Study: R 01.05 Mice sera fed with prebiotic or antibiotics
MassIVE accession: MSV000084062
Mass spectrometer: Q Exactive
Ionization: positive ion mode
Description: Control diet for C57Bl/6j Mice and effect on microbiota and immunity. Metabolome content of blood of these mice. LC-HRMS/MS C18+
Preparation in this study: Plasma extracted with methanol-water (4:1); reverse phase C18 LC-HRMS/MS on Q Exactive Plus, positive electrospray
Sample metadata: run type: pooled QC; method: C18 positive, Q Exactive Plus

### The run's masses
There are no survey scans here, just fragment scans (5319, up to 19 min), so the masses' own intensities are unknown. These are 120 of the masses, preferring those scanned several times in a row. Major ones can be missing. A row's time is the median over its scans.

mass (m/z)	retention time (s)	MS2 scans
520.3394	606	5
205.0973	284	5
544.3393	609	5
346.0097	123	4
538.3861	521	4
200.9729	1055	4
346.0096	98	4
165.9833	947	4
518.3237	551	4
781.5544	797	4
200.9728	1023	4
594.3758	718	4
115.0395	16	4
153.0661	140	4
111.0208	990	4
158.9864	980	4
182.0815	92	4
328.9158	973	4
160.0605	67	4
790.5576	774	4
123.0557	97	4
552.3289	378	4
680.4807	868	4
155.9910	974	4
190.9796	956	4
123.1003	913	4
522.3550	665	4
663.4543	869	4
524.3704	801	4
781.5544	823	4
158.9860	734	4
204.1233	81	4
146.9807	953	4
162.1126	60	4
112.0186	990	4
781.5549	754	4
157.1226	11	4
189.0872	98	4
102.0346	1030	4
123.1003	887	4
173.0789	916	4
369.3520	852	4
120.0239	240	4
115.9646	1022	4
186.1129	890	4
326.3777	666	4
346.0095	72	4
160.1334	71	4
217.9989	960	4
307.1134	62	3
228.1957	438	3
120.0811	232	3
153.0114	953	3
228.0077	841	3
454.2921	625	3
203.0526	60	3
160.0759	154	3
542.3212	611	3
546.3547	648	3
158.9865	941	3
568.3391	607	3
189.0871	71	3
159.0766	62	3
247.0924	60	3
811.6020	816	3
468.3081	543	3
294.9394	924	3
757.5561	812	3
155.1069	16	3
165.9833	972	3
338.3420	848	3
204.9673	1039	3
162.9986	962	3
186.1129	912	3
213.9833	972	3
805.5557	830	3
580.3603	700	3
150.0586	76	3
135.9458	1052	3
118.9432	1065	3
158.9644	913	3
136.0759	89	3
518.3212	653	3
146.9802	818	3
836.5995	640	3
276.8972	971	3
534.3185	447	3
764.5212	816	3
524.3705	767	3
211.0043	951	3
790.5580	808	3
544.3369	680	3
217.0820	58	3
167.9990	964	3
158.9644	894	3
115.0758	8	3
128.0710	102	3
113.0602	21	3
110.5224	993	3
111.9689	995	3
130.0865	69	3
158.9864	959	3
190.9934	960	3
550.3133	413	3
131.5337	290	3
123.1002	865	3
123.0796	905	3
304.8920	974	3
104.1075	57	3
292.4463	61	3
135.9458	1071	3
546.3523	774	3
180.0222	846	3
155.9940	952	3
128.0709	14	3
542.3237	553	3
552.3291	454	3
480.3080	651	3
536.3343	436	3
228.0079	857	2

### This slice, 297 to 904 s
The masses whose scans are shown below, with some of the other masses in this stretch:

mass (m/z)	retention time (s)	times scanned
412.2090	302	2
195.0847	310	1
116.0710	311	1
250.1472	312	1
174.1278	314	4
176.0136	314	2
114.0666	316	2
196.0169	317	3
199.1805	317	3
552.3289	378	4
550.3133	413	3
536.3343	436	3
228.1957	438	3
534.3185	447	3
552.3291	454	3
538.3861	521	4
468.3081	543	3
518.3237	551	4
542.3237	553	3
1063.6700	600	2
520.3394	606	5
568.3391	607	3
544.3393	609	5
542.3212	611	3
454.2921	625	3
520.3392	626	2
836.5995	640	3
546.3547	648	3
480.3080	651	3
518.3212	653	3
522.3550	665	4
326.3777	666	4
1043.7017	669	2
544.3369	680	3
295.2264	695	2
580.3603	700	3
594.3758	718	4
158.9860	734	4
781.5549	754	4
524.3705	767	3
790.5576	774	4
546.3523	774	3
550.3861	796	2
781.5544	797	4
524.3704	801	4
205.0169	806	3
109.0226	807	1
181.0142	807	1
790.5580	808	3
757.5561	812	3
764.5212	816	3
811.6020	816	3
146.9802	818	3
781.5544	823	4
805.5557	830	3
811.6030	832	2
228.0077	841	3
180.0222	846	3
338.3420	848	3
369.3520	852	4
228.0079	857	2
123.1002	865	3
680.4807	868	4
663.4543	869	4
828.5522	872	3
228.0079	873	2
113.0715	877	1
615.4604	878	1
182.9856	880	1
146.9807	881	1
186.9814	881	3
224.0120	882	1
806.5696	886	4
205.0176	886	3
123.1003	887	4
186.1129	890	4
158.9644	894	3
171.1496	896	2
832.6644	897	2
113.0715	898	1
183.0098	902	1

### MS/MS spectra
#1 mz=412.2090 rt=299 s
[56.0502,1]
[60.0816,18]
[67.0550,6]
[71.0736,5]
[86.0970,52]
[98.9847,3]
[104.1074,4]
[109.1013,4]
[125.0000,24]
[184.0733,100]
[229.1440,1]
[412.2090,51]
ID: A weak lead: LPC 9:1;O, C17H34NO8P, [M+H]+. Confidence 0.74.
Peaks: 412.2090 = precursor | 184.0733 = C5H15NO4P+ | 125.0000 = C2H6O4P+ | 109.1013 = C8H13+ | 104.1074 = C5H14NO+ | 86.0970 = C5H12N+ | 67.0550 = C5H7+ | 60.0816 = C3H10N+

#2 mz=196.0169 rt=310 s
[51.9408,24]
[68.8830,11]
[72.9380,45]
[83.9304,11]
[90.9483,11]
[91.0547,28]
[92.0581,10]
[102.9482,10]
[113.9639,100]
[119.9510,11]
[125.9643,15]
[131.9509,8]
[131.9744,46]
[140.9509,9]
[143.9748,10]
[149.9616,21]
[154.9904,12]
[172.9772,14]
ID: Likely inorganic or metal-containing ion. Confidence 0.80.

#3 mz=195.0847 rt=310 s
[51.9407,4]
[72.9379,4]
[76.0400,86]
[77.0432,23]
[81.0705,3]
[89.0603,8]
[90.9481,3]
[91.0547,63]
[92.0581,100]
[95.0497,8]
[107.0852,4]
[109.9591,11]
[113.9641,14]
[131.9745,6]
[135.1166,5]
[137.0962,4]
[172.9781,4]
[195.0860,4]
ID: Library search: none. Formula: undetermined.

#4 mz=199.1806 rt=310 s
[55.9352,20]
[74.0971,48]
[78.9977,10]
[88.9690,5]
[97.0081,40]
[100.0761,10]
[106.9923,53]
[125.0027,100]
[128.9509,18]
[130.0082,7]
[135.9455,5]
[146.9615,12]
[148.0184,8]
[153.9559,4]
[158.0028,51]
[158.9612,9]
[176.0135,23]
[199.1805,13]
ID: Best ion formula, uncertain: C11H23N2O+. This scan alone may not settle the call. Much of the strong signal is not assigned to this ion.

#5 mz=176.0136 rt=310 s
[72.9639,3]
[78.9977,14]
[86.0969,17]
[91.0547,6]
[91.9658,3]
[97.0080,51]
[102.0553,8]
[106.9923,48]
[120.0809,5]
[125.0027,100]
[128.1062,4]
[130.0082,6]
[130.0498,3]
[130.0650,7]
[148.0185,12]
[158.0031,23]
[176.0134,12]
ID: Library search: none. Formula: undetermined. Neutral losses: H2O to 158.0031, CO to 148.0185.

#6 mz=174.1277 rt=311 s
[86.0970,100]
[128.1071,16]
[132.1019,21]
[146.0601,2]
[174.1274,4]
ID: Ion formula C12H16N+; adduct and structure open. This scan alone may not settle the call. Confidence 0.98.
Structure candidates for C12H15N [M+H]+, most likely first: 0.17 2,2,4-Trimethyl-1,2-dihydroquinoline, CC1=CC(C)(C)Nc2ccccc21 | 0.83 not listed
Peaks: 174.1274 = precursor | 86.0970 = C5H12N+ loss of C7H4

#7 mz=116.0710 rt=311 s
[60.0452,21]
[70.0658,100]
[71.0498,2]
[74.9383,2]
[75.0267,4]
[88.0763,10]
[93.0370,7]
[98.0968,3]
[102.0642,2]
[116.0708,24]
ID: [M+H]+ of C5H9NO2; best candidate, uncertain: Proline, O=C(O)C1CCCN1. Confidence 0.63.
Structure candidates for C5H9NO2 [M+H]+, most likely first: 0.63 Proline, O=C(O)C1CCCN1 | 0.37 not listed
Peaks: 116.0708 = precursor | 88.0763 = C4H10NO+ loss of CO | 70.0658 = C4H8N+ loss of CH2O2 | 60.0452 = C2H6NO+ loss of C3H4O

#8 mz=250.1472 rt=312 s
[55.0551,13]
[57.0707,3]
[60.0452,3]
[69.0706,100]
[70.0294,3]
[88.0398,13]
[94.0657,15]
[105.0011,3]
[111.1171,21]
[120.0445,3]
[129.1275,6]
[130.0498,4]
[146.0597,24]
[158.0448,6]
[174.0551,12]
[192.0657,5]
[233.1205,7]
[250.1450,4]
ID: Best ion formula, uncertain: C11H24NO3S+. Confidence 0.59.
Structure candidates for C11H23NO3S [M+H]+, most likely first: 0.38 2-amino-3-(8-hydroxyoctylsulfanyl)propanoic acid, NC(CSCCCCCCCCO)C(=O)O | 0.62 not listed
Peaks: 233.1205 = C11H21O3S+ loss of NH3 | 130.0498 = C5H8NO3+ | 129.1275 = C8H17O+ loss of C3H7NO2S | 111.1171 = C8H15+ loss of C3H9NO3S | 94.0657 = C6H8N+ | 88.0398 = C3H6NO2+ loss of C8H18OS | 69.0706 = C5H9+ loss of C6H15NO3S | 55.0551 = C4H7+ loss of C7H17NO3S

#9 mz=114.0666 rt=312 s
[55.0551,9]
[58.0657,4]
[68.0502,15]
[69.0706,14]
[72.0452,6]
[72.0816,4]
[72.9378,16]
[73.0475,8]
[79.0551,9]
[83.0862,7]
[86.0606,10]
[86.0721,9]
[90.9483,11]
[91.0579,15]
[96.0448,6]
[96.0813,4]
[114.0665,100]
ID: Ion formula C4H8N3O+; adduct and structure open. This scan alone may not settle the call.

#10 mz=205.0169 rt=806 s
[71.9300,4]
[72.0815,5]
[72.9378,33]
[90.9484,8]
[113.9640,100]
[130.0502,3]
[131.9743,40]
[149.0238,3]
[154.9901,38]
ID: Likely inorganic or metal-containing ion. Confidence 0.80.

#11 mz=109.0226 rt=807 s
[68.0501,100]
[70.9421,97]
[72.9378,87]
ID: Likely inorganic or metal-containing ion. This scan alone may not settle the call. Confidence 0.78.

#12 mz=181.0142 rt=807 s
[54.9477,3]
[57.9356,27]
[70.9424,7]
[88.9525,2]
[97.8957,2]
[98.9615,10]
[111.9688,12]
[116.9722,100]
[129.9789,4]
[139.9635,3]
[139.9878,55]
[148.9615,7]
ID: Likely inorganic or metal-containing ion. Confidence 0.80.

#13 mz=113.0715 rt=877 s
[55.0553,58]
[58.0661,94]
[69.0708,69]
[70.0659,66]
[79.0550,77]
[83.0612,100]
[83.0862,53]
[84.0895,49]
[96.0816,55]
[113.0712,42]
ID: C5H9N2O+; most likely C5H8N2O as [M+H]+. No structure assigned. Confidence 0.85.
Peaks: 113.0712 = precursor | 83.0612 = C4H7N2+ loss of CH2O | 70.0659 = C4H8N+ loss of HNCO | 58.0661 = C3H8N+ loss of C2HNO | 55.0553 = C4H7+ loss of CH2N2O

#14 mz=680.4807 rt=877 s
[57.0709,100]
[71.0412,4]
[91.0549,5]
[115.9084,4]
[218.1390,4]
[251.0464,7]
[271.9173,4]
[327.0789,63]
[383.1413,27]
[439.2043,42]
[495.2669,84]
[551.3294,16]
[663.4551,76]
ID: [M+NH4]+ of C42H63O4P, probably Tris(2,4-di-tert-butylphenyl)phosphate, CC(C)(C)c1ccc(OP(=O)(Oc2ccc(C(C)(C)C)cc2C(C)(C)C)Oc2ccc(C(C)(C)C)cc2C(C)(C)C)c(C(C)(C)C)c1. Confidence 0.73. Class: Organic phosphoric acids and derivatives.
Structure candidates for C42H63O4P [M+NH4]+, most likely first: 0.73 Tris(2,4-di-tert-butylphenyl)phosphate, CC(C)(C)c1ccc(OP(=O)(Oc2ccc(C(C)(C)C)cc2C(C)(C)C)Oc2ccc(C(C)(C)C)cc2C(C)(C)C)c(C(C)(C)C)c1 | 0.27 not listed
Peaks: 663.4551 = C42H64O4P+ loss of NH3 | 551.3294 = C34H48O4P+ loss of C8H19N | 495.2669 = C30H40O4P+ loss of C12H27N | 439.2043 = C26H32O4P+ | 383.1413 = C22H24O4P+ | 327.0789 = C18H16O4P+ | 91.0549 = C7H7+ | 57.0709 = C4H9+ (piece *C(C)(C)C)

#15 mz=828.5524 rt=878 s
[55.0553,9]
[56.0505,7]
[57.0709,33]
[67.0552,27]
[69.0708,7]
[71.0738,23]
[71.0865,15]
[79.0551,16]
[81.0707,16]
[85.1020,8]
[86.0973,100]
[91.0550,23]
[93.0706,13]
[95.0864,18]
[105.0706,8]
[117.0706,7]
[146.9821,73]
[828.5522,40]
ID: Probably PC 38:6, C46H80NO8P, as [M+Na]+. Confidence 0.84.
Peaks: 828.5522 = precursor | 146.9821 = C2H5NaO4P+ | 117.0706 = C9H9+ | 105.0706 = C8H9+ | 95.0864 = C7H11+ | 93.0706 = C7H9+ | 91.0550 = C7H7+ | 86.0973 = C5H12N+ | 85.1020 = C6H13+ | 81.0707 = C6H9+ | 79.0551 = C6H7+ | 71.0865 = C5H11+ | 69.0708 = C5H9+ | 67.0552 = C5H7+ | 57.0709 = C4H9+ | 56.0505 = C3H6N+ | 55.0553 = C4H7+

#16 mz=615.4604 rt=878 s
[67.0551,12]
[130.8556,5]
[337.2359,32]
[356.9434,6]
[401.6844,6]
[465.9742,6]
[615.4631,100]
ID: Best ion formula, uncertain: C36H64NaO6+. This scan alone may not settle the call. Confidence 0.70.
Peaks: 615.4631 = precursor | 337.2359 = C18H34NaO4+ | 67.0551 = C5H7+

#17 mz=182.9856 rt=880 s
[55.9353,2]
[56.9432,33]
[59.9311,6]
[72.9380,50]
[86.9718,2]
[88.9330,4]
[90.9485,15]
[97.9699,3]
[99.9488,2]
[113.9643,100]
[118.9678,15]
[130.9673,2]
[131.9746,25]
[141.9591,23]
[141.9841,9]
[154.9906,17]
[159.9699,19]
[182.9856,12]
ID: Likely inorganic or metal-containing ion. Confidence 0.80.

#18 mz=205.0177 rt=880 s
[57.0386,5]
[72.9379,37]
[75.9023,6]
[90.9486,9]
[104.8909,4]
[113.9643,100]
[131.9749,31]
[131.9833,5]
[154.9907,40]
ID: Likely inorganic or metal-containing ion. Confidence 0.80.

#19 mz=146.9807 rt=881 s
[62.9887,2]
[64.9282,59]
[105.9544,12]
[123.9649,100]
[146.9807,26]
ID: Likely inorganic or metal-containing ion. Confidence 0.80.

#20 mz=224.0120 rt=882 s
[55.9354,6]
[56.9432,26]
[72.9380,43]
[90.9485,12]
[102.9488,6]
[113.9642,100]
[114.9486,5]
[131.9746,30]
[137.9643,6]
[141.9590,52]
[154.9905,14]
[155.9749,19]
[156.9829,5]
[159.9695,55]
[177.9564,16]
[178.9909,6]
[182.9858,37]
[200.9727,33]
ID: Likely inorganic or metal-containing ion. Confidence 0.80.

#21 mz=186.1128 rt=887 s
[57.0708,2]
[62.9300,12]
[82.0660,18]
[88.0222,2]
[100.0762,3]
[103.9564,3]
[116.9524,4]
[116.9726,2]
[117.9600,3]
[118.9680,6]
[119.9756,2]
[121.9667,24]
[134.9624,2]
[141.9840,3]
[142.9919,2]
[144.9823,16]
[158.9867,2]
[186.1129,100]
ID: Likely inorganic or metal-containing ion. This scan alone may not settle the call. Confidence 0.77.

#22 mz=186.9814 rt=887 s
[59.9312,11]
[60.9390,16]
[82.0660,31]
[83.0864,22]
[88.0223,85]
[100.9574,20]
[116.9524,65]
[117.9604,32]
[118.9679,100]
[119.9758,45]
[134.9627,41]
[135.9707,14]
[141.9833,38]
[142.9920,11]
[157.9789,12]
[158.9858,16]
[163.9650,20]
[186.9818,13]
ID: Likely inorganic or metal-containing ion. Confidence 0.80.

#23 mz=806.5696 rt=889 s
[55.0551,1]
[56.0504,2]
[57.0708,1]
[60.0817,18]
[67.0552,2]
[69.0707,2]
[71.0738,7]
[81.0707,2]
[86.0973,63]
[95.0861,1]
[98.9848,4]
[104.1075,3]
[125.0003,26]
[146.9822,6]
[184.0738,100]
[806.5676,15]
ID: Probably PC 38:6, C46H80NO8P, as [M+H]+. Confidence 0.81.
Peaks: 806.5676 = precursor | 184.0738 = C5H15NO4P+ | 125.0003 = C2H6O4P+ | 86.0973 = C5H12N+ | 60.0817 = C3H10N+

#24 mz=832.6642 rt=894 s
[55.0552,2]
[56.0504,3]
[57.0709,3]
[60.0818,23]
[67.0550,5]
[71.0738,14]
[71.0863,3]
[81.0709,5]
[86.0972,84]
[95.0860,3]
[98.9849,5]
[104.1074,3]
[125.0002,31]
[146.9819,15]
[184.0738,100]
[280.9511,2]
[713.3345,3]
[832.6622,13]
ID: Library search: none. Formula: undetermined.

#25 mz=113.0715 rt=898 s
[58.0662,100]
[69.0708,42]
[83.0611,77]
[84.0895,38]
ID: Best ion formula, uncertain: C5H9N2O+. Confidence 0.50.
Peaks: 83.0611 = C4H7N2+ loss of CH2O | 58.0662 = C3H8N+ loss of C2HNO

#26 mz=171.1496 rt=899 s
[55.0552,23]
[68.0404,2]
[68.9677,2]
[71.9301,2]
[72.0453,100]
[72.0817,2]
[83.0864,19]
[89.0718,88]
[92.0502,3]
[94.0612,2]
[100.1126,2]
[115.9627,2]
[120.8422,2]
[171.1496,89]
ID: C9H19N2O+; most likely C9H18N2O as [M+H]+. No structure assigned. Confidence 0.89.
Structure candidates for C9H18N2O [M+H]+, most likely first: 0.28 3-Cyclohexyl-1,1-dimethylurea, CN(C)C(=O)NC1CCCCC1 | 0.72 not listed
Peaks: 171.1496 = precursor | 89.0718 = C3H9N2O+ loss of C6H10 | 83.0864 = C6H11+ loss of C3H8N2O | 72.0453 = C3H6NO+ loss of C6H13N | 55.0552 = C4H7+ loss of C5H12N2O

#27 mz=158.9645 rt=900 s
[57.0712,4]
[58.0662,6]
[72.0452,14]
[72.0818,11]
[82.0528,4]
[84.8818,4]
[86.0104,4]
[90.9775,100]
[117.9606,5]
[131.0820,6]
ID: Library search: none. Formula: undetermined.

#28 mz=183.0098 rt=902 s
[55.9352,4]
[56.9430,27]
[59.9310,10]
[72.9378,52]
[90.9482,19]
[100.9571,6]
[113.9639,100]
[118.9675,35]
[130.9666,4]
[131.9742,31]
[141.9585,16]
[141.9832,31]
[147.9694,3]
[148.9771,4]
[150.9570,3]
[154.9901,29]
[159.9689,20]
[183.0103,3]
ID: Likely inorganic or metal-containing ion. Confidence 0.80.

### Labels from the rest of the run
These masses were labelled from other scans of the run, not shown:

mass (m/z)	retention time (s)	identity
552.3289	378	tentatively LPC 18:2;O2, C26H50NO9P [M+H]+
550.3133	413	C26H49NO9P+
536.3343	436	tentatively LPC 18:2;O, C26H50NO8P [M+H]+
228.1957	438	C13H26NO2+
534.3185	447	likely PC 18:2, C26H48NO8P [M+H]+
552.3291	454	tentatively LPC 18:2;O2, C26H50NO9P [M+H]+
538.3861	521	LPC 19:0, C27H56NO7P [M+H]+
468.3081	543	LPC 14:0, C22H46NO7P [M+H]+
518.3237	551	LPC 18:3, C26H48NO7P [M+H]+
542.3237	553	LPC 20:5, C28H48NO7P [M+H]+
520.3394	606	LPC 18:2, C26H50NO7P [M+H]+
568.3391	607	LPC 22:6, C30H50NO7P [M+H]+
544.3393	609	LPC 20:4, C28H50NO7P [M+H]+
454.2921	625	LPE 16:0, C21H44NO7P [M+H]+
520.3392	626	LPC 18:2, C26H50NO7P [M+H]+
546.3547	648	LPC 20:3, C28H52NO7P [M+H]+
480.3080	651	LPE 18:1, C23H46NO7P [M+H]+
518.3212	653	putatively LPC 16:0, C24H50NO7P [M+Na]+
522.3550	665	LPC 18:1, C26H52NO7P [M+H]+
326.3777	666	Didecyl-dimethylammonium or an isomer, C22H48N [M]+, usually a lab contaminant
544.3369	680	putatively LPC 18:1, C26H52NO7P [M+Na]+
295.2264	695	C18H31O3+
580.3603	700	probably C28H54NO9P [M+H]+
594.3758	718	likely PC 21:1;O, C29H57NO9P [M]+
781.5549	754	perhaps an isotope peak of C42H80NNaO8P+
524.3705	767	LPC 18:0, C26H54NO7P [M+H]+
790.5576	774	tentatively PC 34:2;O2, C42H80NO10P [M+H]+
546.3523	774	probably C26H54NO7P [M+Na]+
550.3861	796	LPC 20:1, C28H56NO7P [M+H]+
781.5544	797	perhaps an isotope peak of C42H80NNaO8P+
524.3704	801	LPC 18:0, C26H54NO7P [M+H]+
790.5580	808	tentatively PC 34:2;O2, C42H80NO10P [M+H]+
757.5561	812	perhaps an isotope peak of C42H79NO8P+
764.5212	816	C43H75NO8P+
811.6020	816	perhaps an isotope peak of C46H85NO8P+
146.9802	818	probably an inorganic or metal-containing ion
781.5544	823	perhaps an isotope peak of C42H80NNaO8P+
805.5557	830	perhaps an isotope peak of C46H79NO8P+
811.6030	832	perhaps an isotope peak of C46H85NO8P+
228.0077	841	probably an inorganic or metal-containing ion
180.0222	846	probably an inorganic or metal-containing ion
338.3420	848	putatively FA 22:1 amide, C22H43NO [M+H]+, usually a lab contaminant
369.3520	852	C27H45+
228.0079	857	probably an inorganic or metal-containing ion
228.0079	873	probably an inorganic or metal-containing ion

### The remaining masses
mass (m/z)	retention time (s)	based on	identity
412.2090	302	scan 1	tentatively LPC 9:1;O, C17H34NO8P [M+H]+
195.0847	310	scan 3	no label
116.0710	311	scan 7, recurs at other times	tentatively Proline, C5H9NO2 [M+H]+ (perhaps background, or a peak's tail)
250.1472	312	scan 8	tentatively C11H24NO3S+
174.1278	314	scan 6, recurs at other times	probably C12H16N+ (perhaps background, or a peak's tail)
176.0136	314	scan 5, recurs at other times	no label (perhaps background, or a peak's tail)
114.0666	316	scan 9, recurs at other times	probably C4H8N3O+ (perhaps background, or a peak's tail)
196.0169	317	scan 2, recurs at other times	probably an inorganic or metal-containing ion (perhaps background, or a peak's tail)
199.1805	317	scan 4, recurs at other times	tentatively C11H23N2O+ (the spectrum may be mixed) (perhaps background, or a peak's tail)
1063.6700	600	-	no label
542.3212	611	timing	probably [M+Na]+ of the molecule that gives 520.3394 (LPC 18:2)
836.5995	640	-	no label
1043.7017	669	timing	probably [2M+H]+ of the molecule that gives 522.3550 (LPC 18:1)
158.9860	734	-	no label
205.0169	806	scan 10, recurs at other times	probably an inorganic or metal-containing ion (perhaps background, or a peak's tail)
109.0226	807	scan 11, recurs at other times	probably an inorganic or metal-containing ion (perhaps background, or a peak's tail)
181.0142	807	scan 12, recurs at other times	probably an inorganic or metal-containing ion (perhaps background, or a peak's tail)
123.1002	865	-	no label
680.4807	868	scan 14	likely Tris(2,4-di-tert-butylphenyl)phosphate, C42H63O4P [M+NH4]+, usually a lab contaminant
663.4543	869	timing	probably [M+H]+ of the molecule that gives 680.4807 (likely Tris(2,4-di-tert-butylphenyl)phosphate), usually a lab contaminant
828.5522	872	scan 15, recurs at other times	likely PC 38:6, C46H80NO8P [M+Na]+ (perhaps background, or a peak's tail)
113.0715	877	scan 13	probably C5H8N2O [M+H]+
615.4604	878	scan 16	tentatively C36H64NaO6+
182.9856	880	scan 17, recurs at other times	probably an inorganic or metal-containing ion (perhaps background, or a peak's tail)
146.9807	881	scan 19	probably an inorganic or metal-containing ion
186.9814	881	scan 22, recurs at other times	probably an inorganic or metal-containing ion (perhaps background, or a peak's tail)
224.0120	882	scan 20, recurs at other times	probably an inorganic or metal-containing ion (perhaps background, or a peak's tail)
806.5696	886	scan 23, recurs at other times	likely PC 38:6, C46H80NO8P [M+H]+ (perhaps background, or a peak's tail)
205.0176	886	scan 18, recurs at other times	probably an inorganic or metal-containing ion (perhaps background, or a peak's tail)
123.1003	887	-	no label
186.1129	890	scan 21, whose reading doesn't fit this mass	no label
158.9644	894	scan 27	no label
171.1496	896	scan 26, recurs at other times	probably C9H18N2O [M+H]+ (perhaps background, or a peak's tail)
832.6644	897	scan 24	no label
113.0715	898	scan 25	tentatively C5H9N2O+
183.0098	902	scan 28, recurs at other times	probably an inorganic or metal-containing ion (perhaps background, or a peak's tail)

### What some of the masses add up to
- At 606 s, 2 masses probably come from one molecule, LPC 18:2 (C26H50NO7P): 520.3394 [M+H]+ and 542.3212 [M+Na]+.
- At 665 s, 2 masses probably come from one molecule, LPC 18:1 (C26H52NO7P): 522.3550 [M+H]+ and 1043.7017 [2M+H]+.
- At 868 s, 2 masses probably come from one molecule, likely Tris(2,4-di-tert-butylphenyl)phosphate (C42H63O4P), usually a lab contaminant: 680.4807 [M+NH4]+ and 663.4543 [M+H]+.